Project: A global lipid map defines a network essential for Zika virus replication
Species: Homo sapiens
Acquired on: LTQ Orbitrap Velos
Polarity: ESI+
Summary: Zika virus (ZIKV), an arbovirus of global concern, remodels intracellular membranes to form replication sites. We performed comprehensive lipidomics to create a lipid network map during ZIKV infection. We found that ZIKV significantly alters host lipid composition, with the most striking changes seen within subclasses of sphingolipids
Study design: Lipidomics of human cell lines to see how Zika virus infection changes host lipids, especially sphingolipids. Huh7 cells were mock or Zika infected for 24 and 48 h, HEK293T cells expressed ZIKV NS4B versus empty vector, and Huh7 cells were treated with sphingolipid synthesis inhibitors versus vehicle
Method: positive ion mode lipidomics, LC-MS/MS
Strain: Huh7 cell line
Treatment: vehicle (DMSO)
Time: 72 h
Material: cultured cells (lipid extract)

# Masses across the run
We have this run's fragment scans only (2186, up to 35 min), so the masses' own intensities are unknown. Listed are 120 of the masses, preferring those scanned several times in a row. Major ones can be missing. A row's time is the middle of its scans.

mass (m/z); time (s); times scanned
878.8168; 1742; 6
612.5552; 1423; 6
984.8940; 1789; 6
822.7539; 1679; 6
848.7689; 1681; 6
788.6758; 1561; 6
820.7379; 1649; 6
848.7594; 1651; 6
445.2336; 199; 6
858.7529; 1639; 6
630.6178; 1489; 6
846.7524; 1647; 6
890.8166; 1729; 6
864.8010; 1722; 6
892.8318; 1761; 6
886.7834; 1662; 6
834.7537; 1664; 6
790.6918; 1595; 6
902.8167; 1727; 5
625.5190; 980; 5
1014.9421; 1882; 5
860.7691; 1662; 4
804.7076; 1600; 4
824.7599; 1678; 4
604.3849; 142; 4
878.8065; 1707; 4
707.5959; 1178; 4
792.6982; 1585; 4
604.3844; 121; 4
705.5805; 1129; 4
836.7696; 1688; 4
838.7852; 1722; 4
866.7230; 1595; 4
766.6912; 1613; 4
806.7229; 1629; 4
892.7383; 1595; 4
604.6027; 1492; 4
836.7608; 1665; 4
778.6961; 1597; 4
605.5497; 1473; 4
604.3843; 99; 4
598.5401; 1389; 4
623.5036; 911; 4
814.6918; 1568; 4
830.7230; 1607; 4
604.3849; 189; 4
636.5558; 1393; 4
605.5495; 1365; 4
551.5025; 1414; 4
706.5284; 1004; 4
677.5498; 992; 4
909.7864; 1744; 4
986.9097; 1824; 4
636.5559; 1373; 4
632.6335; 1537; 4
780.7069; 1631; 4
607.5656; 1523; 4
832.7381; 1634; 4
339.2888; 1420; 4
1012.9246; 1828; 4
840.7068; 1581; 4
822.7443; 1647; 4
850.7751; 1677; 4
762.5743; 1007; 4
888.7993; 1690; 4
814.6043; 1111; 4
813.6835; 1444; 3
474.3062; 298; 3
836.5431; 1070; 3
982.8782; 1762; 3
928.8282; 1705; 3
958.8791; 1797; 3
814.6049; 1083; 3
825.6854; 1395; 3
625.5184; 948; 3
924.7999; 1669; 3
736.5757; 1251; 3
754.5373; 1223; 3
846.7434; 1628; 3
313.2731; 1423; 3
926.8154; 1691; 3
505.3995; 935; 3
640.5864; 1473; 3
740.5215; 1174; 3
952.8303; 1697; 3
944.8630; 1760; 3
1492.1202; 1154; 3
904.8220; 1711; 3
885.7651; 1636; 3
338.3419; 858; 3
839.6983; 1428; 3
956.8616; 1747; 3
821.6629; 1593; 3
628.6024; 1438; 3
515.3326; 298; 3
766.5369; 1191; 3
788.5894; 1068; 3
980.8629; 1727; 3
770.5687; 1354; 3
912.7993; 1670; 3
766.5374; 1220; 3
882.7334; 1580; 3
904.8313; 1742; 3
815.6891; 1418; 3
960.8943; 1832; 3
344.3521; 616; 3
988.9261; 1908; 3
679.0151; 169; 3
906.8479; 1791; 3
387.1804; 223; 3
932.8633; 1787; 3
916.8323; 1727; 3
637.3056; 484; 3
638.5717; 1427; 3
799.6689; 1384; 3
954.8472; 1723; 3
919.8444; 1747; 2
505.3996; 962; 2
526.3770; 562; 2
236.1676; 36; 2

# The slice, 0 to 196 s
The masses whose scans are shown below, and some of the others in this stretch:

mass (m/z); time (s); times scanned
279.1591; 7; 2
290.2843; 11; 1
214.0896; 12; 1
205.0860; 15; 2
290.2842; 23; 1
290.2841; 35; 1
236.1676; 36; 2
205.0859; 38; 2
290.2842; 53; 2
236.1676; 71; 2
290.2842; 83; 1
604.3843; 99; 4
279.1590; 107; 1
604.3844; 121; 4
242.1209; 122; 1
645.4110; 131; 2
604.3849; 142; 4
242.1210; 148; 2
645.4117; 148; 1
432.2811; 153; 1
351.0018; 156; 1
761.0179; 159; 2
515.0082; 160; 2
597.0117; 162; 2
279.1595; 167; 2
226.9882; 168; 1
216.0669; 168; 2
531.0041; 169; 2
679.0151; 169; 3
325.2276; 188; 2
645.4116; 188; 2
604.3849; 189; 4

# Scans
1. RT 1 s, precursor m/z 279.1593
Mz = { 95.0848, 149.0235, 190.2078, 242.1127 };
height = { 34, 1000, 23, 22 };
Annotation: Ion C16H23O4+, likely [M+H]+ of C16H22O4; structure open. Likely class: Benzene and substituted derivatives.
Annotated peaks: 149.0235 C8H5O3+ (loss of C8H18O)

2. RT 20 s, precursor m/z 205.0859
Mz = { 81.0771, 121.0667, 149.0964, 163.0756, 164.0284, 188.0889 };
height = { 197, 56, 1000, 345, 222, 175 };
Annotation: The ion is C12H13O3+.
Annotated peaks: 163.0756 C10H11O2+ (loss of C2H2O); 149.0964 C10H13O+ (loss of C2O2)
Possible structures for C12H12O3 [M+H]+ (probability): 8-ethenyl-6-methyl-1,5-benzodioxepin-3-one, C=Cc1cc(C)c2c(c1)OCC(=O)CO2: 0.12; 4-ethyl-7-methoxycoumarin, CCc1cc(=O)oc2cc(OC)ccc12: 0.06; CC(C)=C1C2C=CC1C1C(=O)OC(=O)C21: 0.05; none of these: 0.77

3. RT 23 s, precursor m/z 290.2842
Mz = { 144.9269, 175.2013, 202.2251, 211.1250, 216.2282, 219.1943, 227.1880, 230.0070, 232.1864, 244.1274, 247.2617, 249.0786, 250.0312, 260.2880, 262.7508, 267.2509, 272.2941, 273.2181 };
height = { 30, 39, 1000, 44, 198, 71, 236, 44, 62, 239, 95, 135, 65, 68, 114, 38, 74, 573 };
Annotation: Best ion formula, uncertain: C20H36N+. Much of the strong signal is not assigned to this ion.

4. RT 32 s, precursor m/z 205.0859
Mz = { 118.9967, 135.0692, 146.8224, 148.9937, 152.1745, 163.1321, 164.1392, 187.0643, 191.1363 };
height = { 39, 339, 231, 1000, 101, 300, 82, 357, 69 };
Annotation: The ion is C12H13O3+. This scan alone may not settle the call. Much of the strong signal is not assigned to this ion.

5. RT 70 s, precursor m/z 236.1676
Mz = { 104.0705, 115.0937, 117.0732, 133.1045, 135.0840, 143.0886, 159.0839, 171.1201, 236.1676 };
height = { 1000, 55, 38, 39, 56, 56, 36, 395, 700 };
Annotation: Candidate ion formulas, none certain: C11H26NO2S+, score 0.89. Top candidate: [M+H]+ of C11H25NO2S. Assuming C11H26NO2S+: fragment formulas: 171.1201 C10H19S+, 143.0886 C8H15S+, 135.0840 C6H15OS+, 104.0705 C4H10NO2+. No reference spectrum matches.

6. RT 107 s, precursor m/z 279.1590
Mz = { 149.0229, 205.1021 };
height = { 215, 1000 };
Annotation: Ion C16H23O4+, likely [M+H]+ of C16H22O4; structure open.

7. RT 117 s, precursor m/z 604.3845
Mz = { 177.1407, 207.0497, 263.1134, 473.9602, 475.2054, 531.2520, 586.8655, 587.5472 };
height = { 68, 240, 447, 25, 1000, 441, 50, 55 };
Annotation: The ion is C34H54NO8+. This scan alone may not settle the call. Much of the strong signal is not assigned to this ion.

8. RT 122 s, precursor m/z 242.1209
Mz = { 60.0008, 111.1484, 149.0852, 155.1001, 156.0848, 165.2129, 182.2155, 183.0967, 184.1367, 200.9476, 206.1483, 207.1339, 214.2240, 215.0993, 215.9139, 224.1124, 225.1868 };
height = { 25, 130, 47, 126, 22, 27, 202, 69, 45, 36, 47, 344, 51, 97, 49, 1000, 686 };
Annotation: Best ion formula, uncertain: C12H20NO2S+. This scan alone may not settle the call. Much of the strong signal is not assigned to this ion.

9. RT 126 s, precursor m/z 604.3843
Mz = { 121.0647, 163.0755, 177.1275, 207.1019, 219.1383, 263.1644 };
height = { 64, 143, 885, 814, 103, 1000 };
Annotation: [M+NH4]+ of C34H50O8, probably Cc1cc(CCC(=O)OCCOCCOCCOC(=O)CCc2cc(C)c(O)c(C(C)(C)C)c2)cc(C(C)(C)C)c1O. Likely class: Benzene and substituted derivatives.
Annotated peaks: 263.1644 C16H23O3+ from *CCOC(=O)CCc1cc(C)c(O)c(C(C)(C)C)c1; 219.1383 C14H19O2+ from *C(=O)CCc1cc(C)c(O)c(C(C)(C)C)c1; 207.1019 C12H15O3+; 177.1275 C12H17O+ from *Cc1cc(C)c(O)c(C(C)(C)C)c1; 163.0755 C10H11O2+; 121.0647 C8H9O+
Possible structures for C34H50O8 [M+NH4]+ (probability): Cc1cc(CCC(=O)OCCOCCOCCOC(=O)CCc2cc(C)c(O)c(C(C)(C)C)c2)cc(C(C)(C)C)c1O: 0.83; none of these: 0.17

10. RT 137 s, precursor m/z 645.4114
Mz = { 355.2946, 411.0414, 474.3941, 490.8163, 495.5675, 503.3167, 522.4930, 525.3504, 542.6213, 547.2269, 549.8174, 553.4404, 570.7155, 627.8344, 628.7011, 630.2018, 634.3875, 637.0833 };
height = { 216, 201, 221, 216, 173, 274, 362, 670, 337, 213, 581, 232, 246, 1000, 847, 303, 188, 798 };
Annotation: The ion is C36H57N2O8+. Another ion of the same compound would help confirm this. Much of the strong signal is not assigned to this ion.

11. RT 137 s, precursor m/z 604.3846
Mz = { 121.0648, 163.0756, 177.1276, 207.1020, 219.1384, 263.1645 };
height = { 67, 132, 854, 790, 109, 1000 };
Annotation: [M+NH4]+ of C34H50O8, probably Cc1cc(CCC(=O)OCCOCCOCCOC(=O)CCc2cc(C)c(O)c(C(C)(C)C)c2)cc(C(C)(C)C)c1O. Likely class: Benzene and substituted derivatives.
Annotated peaks: 263.1645 C16H23O3+ from *CCOC(=O)CCc1cc(C)c(O)c(C(C)(C)C)c1; 219.1384 C14H19O2+ from *C(=O)CCc1cc(C)c(O)c(C(C)(C)C)c1; 207.1020 C12H15O3+; 177.1276 C12H17O+ from *Cc1cc(C)c(O)c(C(C)(C)C)c1; 163.0756 C10H11O2+; 121.0648 C8H9O+
Possible structures for C34H50O8 [M+NH4]+ (probability): Cc1cc(CCC(=O)OCCOCCOCCOC(=O)CCc2cc(C)c(O)c(C(C)(C)C)c2)cc(C(C)(C)C)c1O: 0.83; none of these: 0.17

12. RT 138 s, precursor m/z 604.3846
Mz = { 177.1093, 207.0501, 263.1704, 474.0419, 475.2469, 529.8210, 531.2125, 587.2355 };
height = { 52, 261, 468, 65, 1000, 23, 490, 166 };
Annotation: The ion is C34H54NO8+. This scan alone may not settle the call. Much of the strong signal is not assigned to this ion.

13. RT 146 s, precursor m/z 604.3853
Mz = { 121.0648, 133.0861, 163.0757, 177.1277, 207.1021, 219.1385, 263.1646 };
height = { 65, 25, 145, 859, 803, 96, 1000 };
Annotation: [M+NH4]+ of C34H50O8, probably Cc1cc(CCC(=O)OCCOCCOCCOC(=O)CCc2cc(C)c(O)c(C(C)(C)C)c2)cc(C(C)(C)C)c1O. Likely class: Benzene and substituted derivatives.
Annotated peaks: 263.1646 C16H23O3+ from *CCOC(=O)CCc1cc(C)c(O)c(C(C)(C)C)c1; 219.1385 C14H19O2+ from *C(=O)CCc1cc(C)c(O)c(C(C)(C)C)c1; 207.1021 C12H15O3+; 177.1277 C12H17O+ from *Cc1cc(C)c(O)c(C(C)(C)C)c1; 163.0757 C10H11O2+; 121.0648 C8H9O+
Possible structures for C34H50O8 [M+NH4]+ (probability): Cc1cc(CCC(=O)OCCOCCOCCOC(=O)CCc2cc(C)c(O)c(C(C)(C)C)c2)cc(C(C)(C)C)c1O: 0.83; none of these: 0.17

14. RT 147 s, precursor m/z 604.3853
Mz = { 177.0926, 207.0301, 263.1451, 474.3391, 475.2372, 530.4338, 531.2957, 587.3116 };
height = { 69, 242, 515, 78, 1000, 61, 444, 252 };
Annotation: The ion is C34H54NO8+. This scan alone may not settle the call.

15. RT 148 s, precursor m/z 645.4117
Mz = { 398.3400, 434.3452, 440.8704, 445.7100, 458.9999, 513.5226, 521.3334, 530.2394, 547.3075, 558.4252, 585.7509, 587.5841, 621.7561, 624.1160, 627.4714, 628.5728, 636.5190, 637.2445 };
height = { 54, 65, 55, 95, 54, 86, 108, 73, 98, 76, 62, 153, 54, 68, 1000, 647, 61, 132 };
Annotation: Best ion formula, uncertain: C36H57N2O8+. Another ion of the same compound would help confirm this. Much of the strong signal is not assigned to this ion.

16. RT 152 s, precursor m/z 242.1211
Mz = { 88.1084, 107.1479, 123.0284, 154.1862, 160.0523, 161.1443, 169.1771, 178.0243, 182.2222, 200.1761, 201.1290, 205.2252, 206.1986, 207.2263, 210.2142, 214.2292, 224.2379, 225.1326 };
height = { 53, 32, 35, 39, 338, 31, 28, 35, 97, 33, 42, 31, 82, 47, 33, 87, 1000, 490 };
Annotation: Best ion formula, uncertain: C12H20NO2S+. This scan alone may not settle the call. Much of the strong signal is not assigned to this ion.

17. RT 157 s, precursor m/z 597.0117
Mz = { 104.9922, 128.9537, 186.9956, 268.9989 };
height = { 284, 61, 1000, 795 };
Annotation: Reads as salt cluster ion (C14H21O14Na8+).

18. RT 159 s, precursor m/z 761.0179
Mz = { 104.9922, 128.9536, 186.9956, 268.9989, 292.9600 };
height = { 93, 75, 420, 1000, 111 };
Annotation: Reads as salt cluster ion (C18H27O18Na10+).

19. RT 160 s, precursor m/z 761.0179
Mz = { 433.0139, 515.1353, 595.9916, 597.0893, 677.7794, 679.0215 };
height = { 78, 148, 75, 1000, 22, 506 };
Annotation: Reads as salt cluster ion (C18H27O18Na10+). This scan alone may not settle the call.

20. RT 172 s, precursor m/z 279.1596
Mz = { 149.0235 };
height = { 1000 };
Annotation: Best ion formula, uncertain: C16H23O4+. Likely class: Benzene and substituted derivatives.
Annotated peaks: 149.0235 C8H5O3+ (loss of C8H18O)
Possible structures for C16H22O4 [M+H]+ (probability): Dibutyl phthalate, CCCCOC(=O)c1ccccc1C(=O)OCCCC: 0.27; Octyl hydrogen phthalate, CCCCCCCCOC(=O)c1ccccc1C(=O)O: 0.04; Diisobutyl phthalate, CC(C)COC(=O)c1ccccc1C(=O)OCC(C)C: 0.03; none of these: 0.66

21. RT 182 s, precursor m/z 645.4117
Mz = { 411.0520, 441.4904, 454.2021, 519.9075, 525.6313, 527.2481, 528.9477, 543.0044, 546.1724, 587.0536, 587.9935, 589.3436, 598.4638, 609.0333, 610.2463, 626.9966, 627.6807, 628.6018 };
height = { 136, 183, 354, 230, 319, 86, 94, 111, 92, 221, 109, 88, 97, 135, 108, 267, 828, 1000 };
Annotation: The ion is C36H57N2O8+. Another ion of the same compound would help confirm this. Much of the strong signal is not assigned to this ion.

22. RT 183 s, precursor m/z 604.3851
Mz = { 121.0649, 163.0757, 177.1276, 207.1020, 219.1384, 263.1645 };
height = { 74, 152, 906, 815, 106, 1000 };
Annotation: [M+NH4]+ of C34H50O8, probably Cc1cc(CCC(=O)OCCOCCOCCOC(=O)CCc2cc(C)c(O)c(C(C)(C)C)c2)cc(C(C)(C)C)c1O. Likely class: Benzene and substituted derivatives.
Annotated peaks: 263.1645 C16H23O3+ from *CCOC(=O)CCc1cc(C)c(O)c(C(C)(C)C)c1; 219.1384 C14H19O2+ from *C(=O)CCc1cc(C)c(O)c(C(C)(C)C)c1; 207.1020 C12H15O3+; 177.1276 C12H17O+ from *Cc1cc(C)c(O)c(C(C)(C)C)c1; 163.0757 C10H11O2+; 121.0649 C8H9O+
Possible structures for C34H50O8 [M+NH4]+ (probability): Cc1cc(CCC(=O)OCCOCCOCCOC(=O)CCc2cc(C)c(O)c(C(C)(C)C)c2)cc(C(C)(C)C)c1O: 0.83; none of these: 0.17

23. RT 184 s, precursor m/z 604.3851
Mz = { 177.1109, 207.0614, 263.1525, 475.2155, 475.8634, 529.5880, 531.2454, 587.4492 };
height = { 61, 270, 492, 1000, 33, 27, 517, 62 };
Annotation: The ion is C34H54NO8+. This scan alone may not settle the call.

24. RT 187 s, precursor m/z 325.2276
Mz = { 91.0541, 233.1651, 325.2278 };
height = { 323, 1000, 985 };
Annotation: [M]+ of C21H29N2O, probably Denatonium, CC[N+](CC)(CC(=O)Nc1c(C)cccc1C)Cc1ccccc1. Likely class: Carboxylic acids and derivatives.
Annotated peaks: 325.2278 C21H29N2O+ precursor; 233.1651 C14H21N2O+ (loss of C7H8); 91.0541 C7H7+ benzyl/tropylium
Possible structures for C21H29N2O [M]+ (probability): Denatonium, CC[N+](CC)(CC(=O)Nc1c(C)cccc1C)Cc1ccccc1: 0.90; none of these: 0.10

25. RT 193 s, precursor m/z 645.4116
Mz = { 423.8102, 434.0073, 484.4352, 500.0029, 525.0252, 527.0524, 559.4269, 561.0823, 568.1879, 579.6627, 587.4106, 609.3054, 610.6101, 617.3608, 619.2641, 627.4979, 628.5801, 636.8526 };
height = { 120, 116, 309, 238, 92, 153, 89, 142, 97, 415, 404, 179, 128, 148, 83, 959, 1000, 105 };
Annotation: Best ion formula, uncertain: C36H57N2O8+. Another ion of the same compound would help confirm this. Much of the strong signal is not assigned to this ion.

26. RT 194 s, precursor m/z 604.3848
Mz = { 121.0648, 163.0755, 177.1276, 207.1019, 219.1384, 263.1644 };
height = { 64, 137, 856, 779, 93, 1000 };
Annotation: [M+NH4]+ of C34H50O8, probably Cc1cc(CCC(=O)OCCOCCOCCOC(=O)CCc2cc(C)c(O)c(C(C)(C)C)c2)cc(C(C)(C)C)c1O. Likely class: Benzene and substituted derivatives.
Annotated peaks: 263.1644 C16H23O3+ from *CCOC(=O)CCc1cc(C)c(O)c(C(C)(C)C)c1; 219.1384 C14H19O2+ from *C(=O)CCc1cc(C)c(O)c(C(C)(C)C)c1; 207.1019 C12H15O3+; 177.1276 C12H17O+ from *Cc1cc(C)c(O)c(C(C)(C)C)c1; 163.0755 C10H11O2+; 121.0648 C8H9O+
Possible structures for C34H50O8 [M+NH4]+ (probability): Cc1cc(CCC(=O)OCCOCCOCCOC(=O)CCc2cc(C)c(O)c(C(C)(C)C)c2)cc(C(C)(C)C)c1O: 0.83; none of these: 0.17

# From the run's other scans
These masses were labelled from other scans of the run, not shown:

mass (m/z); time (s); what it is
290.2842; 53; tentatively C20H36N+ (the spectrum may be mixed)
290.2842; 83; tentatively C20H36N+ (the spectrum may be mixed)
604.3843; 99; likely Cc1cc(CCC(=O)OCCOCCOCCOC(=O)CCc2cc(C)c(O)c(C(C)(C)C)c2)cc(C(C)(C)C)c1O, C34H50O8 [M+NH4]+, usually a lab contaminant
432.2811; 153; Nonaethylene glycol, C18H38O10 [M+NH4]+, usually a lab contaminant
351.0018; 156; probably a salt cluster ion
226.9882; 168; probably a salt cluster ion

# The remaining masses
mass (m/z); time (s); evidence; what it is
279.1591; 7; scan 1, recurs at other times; probably C16H22O4 [M+H]+ (perhaps background, or a peak's tail)
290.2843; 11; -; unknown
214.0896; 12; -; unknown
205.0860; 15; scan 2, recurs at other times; C12H13O3+ (perhaps background, or a peak's tail)
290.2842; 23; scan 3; tentatively C20H36N+ (the spectrum may be mixed)
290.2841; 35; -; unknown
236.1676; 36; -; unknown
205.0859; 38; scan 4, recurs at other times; probably C12H13O3+ (the spectrum may be mixed) (perhaps background, or a peak's tail)
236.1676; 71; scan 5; unknown
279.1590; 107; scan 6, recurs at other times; probably C16H22O4 [M+H]+ (perhaps background, or a peak's tail)
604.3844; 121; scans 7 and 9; likely Cc1cc(CCC(=O)OCCOCCOCCOC(=O)CCc2cc(C)c(O)c(C(C)(C)C)c2)cc(C(C)(C)C)c1O, C34H50O8 [M+NH4]+, usually a lab contaminant
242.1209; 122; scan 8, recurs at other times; tentatively C12H20NO2S+ (the spectrum may be mixed) (perhaps background, or a peak's tail)
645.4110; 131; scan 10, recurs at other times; probably C36H57N2O8+ (the spectrum may be mixed) (perhaps background, or a peak's tail)
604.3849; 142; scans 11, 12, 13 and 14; likely Cc1cc(CCC(=O)OCCOCCOCCOC(=O)CCc2cc(C)c(O)c(C(C)(C)C)c2)cc(C(C)(C)C)c1O, C34H50O8 [M+NH4]+, usually a lab contaminant
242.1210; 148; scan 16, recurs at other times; tentatively C12H20NO2S+ (the spectrum may be mixed) (perhaps background, or a peak's tail)
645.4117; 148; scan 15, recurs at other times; tentatively C36H57N2O8+ (the spectrum may be mixed) (perhaps background, or a peak's tail)
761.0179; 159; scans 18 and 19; probably a salt cluster ion
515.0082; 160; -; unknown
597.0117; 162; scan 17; probably a salt cluster ion
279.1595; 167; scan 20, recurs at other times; tentatively C16H23O4+ (perhaps background, or a peak's tail)
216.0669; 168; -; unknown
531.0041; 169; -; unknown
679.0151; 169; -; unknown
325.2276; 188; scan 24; likely Denatonium, C21H29N2O [M]+, usually a lab contaminant
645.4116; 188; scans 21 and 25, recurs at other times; probably C36H57N2O8+ (the spectrum may be mixed) (perhaps background, or a peak's tail)
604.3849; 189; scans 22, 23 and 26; likely Cc1cc(CCC(=O)OCCOCCOCCOC(=O)CCc2cc(C)c(O)c(C(C)(C)C)c2)cc(C(C)(C)C)c1O, C34H50O8 [M+NH4]+, usually a lab contaminant